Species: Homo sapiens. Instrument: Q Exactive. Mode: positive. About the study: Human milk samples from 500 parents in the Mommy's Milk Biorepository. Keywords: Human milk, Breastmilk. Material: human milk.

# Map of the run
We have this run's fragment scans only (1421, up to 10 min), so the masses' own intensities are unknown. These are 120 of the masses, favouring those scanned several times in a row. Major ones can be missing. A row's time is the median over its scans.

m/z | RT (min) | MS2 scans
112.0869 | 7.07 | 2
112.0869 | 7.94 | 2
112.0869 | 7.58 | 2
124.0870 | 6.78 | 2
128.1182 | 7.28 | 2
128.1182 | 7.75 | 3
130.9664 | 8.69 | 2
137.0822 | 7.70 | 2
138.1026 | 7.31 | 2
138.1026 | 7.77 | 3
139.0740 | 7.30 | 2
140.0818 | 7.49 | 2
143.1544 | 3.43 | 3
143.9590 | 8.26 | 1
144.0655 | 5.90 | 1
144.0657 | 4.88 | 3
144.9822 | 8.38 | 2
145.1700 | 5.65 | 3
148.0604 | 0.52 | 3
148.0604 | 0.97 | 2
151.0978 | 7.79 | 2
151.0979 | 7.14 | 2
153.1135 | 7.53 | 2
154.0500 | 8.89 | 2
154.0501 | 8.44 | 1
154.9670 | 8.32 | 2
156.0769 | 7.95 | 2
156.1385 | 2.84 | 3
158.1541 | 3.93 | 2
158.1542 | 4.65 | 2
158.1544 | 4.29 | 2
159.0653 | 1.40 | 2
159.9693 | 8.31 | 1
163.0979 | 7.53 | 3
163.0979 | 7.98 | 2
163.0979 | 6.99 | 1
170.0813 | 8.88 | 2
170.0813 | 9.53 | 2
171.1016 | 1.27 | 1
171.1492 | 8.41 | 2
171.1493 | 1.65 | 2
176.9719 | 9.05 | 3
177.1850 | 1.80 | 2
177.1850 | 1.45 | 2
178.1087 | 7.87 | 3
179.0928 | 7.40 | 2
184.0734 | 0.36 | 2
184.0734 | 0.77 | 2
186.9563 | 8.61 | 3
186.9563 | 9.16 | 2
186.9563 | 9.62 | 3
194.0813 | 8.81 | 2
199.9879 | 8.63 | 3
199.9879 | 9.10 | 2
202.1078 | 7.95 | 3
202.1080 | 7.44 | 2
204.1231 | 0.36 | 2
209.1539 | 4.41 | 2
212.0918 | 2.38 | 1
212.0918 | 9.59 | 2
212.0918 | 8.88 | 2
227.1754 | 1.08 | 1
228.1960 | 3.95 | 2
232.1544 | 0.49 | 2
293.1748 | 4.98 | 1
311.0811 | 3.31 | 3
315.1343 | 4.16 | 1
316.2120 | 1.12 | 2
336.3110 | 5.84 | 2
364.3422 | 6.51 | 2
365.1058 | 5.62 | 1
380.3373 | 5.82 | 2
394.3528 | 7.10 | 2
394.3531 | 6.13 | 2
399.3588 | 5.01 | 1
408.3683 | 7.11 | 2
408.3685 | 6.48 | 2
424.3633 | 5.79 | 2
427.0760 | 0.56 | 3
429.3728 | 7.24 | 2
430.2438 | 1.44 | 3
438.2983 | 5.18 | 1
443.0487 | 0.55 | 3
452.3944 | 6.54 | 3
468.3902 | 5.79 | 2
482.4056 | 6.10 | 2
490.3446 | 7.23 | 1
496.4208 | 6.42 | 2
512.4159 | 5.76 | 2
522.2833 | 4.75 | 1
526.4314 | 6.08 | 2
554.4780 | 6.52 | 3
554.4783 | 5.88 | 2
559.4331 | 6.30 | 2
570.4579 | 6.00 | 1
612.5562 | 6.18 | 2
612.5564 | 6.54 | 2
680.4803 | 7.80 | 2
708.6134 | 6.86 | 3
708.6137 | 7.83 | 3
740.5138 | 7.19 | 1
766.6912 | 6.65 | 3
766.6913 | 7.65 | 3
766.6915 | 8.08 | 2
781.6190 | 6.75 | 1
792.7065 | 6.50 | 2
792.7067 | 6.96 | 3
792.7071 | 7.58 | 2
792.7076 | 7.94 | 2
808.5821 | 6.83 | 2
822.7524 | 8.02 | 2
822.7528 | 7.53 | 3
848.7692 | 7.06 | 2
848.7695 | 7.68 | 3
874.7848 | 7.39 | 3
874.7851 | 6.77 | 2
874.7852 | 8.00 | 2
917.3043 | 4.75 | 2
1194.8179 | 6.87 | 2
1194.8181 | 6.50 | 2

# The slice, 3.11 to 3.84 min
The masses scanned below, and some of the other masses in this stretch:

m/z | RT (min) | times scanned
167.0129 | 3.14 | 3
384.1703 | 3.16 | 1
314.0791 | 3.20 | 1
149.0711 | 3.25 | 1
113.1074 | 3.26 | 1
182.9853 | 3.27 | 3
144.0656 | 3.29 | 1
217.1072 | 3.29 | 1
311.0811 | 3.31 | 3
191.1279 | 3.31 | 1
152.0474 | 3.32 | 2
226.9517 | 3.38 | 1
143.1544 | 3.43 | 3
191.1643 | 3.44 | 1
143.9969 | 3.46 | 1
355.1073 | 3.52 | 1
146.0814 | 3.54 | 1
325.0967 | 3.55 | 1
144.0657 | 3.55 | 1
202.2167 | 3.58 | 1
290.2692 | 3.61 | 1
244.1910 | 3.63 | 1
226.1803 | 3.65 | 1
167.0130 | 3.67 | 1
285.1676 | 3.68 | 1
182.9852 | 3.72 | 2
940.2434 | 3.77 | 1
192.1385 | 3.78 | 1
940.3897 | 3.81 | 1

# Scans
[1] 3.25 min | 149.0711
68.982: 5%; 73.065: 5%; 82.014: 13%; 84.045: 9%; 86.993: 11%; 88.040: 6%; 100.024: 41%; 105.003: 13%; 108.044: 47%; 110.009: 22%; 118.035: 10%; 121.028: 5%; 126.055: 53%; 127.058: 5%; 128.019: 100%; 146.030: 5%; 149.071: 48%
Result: Composition C8H9N2O+; not identified further. A better scan would help confirm this. Some main peaks are unassigned, so the spectrum may be mixed.

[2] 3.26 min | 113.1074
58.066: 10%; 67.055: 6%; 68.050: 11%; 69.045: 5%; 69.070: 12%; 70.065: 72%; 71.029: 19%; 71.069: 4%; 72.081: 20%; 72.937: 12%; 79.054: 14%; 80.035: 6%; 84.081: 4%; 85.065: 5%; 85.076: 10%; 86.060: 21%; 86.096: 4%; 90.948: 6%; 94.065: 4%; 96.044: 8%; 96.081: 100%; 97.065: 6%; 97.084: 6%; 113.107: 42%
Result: Losses from the precursor: NH3 to 96.081, C2H7N to 68.050. Likely formula C6H12N2 ([M+H]+, ion C6H13N2+).

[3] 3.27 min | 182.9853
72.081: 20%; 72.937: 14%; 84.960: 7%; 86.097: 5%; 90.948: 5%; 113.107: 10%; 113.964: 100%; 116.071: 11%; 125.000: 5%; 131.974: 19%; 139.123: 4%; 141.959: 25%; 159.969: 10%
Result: Likely inorganic or metal-containing ion.

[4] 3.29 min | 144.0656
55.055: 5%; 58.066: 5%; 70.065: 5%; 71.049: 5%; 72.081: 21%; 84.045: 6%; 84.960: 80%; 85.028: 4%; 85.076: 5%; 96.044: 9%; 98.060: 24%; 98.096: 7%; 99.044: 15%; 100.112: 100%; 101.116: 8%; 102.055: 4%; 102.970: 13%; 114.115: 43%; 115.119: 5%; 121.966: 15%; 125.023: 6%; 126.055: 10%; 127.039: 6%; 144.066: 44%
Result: Losses from the precursor: H2O to 126.055, CH3NO to 99.044, CH2O2 to 98.060. Composition C6H10NO3+; not identified further. A better scan would help confirm this. Some main peaks are unassigned, so the spectrum may be mixed.

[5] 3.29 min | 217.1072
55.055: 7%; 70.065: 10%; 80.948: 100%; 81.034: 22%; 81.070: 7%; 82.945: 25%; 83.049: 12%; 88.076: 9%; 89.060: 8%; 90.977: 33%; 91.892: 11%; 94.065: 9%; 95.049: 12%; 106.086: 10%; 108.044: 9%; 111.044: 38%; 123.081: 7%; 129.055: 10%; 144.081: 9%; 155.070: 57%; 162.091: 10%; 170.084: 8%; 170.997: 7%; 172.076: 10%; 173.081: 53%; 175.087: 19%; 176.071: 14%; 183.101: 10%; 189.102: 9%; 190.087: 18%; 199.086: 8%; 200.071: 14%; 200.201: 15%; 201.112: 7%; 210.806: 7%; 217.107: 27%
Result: Small ions: 173.081 C8H13O4+, 155.070 C8H11O3+, 111.044 C6H7O2+, 83.049 C5H7O+, 81.034 C5H5O+. Formula: undetermined. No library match.

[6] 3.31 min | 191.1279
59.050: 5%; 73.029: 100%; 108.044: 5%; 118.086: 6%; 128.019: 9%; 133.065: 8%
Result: Likely formula C9H18O4 ([M+H]+, ion C9H19O4+).
Possible structures for C9H18O4 [M+H]+ (probability): 2-(2-butoxyethoxy)ethyl formate, CCCCOCCOCCOC=O 0.14; not listed 0.86

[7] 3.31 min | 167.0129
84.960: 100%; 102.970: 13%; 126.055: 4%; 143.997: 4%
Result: Likely calcium adduct ion: CaC5H7N2O2+.

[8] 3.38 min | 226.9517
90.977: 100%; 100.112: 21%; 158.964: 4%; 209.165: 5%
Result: Likely salt cluster ion.

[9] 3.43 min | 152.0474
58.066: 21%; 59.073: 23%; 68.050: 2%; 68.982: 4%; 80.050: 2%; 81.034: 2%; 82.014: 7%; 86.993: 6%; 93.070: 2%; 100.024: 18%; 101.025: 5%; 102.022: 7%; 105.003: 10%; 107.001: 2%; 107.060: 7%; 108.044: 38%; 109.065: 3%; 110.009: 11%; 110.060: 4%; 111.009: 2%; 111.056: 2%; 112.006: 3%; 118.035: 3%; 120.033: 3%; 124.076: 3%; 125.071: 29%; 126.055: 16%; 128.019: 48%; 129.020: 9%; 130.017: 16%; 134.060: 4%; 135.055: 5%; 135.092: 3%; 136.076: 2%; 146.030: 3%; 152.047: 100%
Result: Best ion formula, uncertain: C6H11KNO+. This ion alone may not settle the call. Some main peaks are unassigned, so the spectrum may be mixed.

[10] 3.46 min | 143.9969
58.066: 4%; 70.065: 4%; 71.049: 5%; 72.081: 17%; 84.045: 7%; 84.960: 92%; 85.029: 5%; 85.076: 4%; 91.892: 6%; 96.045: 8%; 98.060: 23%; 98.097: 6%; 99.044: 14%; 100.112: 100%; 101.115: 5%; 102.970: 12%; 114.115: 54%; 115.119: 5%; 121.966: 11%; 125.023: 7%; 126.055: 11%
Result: Likely inorganic or metal-containing ion. A better scan would help confirm this.

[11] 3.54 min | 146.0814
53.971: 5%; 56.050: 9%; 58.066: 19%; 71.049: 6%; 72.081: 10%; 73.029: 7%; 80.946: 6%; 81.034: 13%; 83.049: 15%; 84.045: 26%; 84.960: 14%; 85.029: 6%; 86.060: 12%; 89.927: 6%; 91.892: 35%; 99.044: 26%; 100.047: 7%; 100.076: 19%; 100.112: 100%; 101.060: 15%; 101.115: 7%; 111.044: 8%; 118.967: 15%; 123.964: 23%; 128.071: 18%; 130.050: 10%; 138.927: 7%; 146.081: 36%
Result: Losses from the precursor: H2O to 128.071, CH3NO to 101.060, CH2O2 to 100.076, C2H4O2 to 86.060. Composition C6H12NO3+; not identified further.

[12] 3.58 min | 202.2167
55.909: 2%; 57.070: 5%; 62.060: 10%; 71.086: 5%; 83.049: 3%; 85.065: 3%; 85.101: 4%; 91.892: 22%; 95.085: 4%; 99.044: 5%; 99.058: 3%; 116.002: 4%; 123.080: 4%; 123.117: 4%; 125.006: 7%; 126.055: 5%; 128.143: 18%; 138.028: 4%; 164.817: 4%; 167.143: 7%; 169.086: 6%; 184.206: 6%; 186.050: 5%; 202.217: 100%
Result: Losses from the precursor: H2O to 184.206. Peaks explained: 128.143 C8H18N+, 62.060 C2H8NO+. Likely formula C12H27NO ([M+H]+, ion C12H28NO+).

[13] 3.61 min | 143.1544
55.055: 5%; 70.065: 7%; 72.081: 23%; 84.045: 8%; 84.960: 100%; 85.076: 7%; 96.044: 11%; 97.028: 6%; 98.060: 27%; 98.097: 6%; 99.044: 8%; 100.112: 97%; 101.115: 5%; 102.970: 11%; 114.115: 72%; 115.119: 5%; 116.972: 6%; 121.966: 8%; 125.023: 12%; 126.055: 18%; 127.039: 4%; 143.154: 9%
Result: Assigned ions: 100.112 C6H14N+, 85.076 C4H9N2+, 72.081 C4H10N+. Likely formula C8H18N2 ([M+H]+, ion C8H19N2+).

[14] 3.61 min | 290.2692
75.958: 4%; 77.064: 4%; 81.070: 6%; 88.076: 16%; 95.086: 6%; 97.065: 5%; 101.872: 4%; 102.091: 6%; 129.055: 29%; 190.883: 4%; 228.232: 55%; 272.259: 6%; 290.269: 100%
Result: Losses from the precursor: H2O to 272.259. Assigned product ions: 228.232 C14H30NO+, 88.076 C4H10NO+. [M+H]+ of C16H35NO3; a weak lead is 2-[decyl-[2-(2-hydroxyethoxy)ethyl]amino]ethanol, CCCCCCCCCCN(CCO)CCOCCO or something close to it.

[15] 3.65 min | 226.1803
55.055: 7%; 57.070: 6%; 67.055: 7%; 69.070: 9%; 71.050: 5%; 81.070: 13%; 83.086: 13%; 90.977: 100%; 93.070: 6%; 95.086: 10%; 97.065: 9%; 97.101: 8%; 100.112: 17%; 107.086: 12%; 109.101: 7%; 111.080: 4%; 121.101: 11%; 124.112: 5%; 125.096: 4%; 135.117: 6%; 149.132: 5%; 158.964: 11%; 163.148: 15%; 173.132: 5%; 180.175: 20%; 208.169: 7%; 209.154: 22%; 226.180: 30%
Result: Losses from the precursor: NH3 to 209.154, CH2O2 to 180.175. Best ion formula, uncertain: C13H24NO2+.

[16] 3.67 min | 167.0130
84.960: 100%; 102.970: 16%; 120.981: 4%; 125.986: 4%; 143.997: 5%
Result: Likely inorganic or metal-containing ion.

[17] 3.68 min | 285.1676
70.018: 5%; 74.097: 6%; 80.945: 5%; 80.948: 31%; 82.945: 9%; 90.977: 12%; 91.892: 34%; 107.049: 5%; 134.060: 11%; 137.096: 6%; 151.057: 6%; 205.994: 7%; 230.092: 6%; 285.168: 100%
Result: Small ions: 107.049 C7H7O+, 74.097 C4H12N+. Formula: undetermined. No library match.

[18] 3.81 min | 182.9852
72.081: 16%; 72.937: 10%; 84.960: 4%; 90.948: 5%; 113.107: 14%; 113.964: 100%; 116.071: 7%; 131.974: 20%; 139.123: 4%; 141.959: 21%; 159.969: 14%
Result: Likely inorganic or metal-containing ion.

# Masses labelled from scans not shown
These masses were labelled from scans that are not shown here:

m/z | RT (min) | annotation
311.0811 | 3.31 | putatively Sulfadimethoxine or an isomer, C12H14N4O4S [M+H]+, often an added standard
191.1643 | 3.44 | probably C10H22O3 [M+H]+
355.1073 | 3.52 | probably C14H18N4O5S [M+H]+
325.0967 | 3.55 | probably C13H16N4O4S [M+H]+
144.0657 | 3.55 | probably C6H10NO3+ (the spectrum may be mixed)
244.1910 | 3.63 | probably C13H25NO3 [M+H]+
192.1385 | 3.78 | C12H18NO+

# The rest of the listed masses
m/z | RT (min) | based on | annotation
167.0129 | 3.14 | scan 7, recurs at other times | probably a calcium adduct ion (perhaps background, or a peak's tail)
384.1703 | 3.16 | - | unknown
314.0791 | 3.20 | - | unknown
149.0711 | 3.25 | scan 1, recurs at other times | probably C8H9N2O+ (the spectrum may be mixed) (perhaps background, or a peak's tail)
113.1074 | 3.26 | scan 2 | probably C6H12N2 [M+H]+
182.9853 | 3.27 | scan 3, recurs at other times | probably an inorganic or metal-containing ion (perhaps background, or a peak's tail)
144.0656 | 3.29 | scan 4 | probably C6H10NO3+ (the spectrum may be mixed)
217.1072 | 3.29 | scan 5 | unknown
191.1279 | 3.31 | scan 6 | probably C9H18O4 [M+H]+
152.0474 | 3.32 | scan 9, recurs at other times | tentatively C6H11KNO+ (the spectrum may be mixed) (perhaps background, or a peak's tail)
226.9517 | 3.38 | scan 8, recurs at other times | probably a salt cluster ion (perhaps background, or a peak's tail)
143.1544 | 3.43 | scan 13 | probably C8H18N2 [M+H]+
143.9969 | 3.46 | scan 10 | probably an inorganic or metal-containing ion
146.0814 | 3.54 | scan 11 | probably C6H12NO3+
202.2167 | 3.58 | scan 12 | probably C12H27NO [M+H]+
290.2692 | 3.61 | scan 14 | tentatively 2-[decyl-[2-(2-hydroxyethoxy)ethyl]amino]ethanol or an isomer, C16H35NO3 [M+H]+, usually a lab contaminant
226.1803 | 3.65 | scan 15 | tentatively C13H24NO2+
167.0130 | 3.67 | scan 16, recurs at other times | probably an inorganic or metal-containing ion (perhaps background, or a peak's tail)
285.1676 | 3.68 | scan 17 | unknown
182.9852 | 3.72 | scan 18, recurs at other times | probably an inorganic or metal-containing ion (perhaps background, or a peak's tail)
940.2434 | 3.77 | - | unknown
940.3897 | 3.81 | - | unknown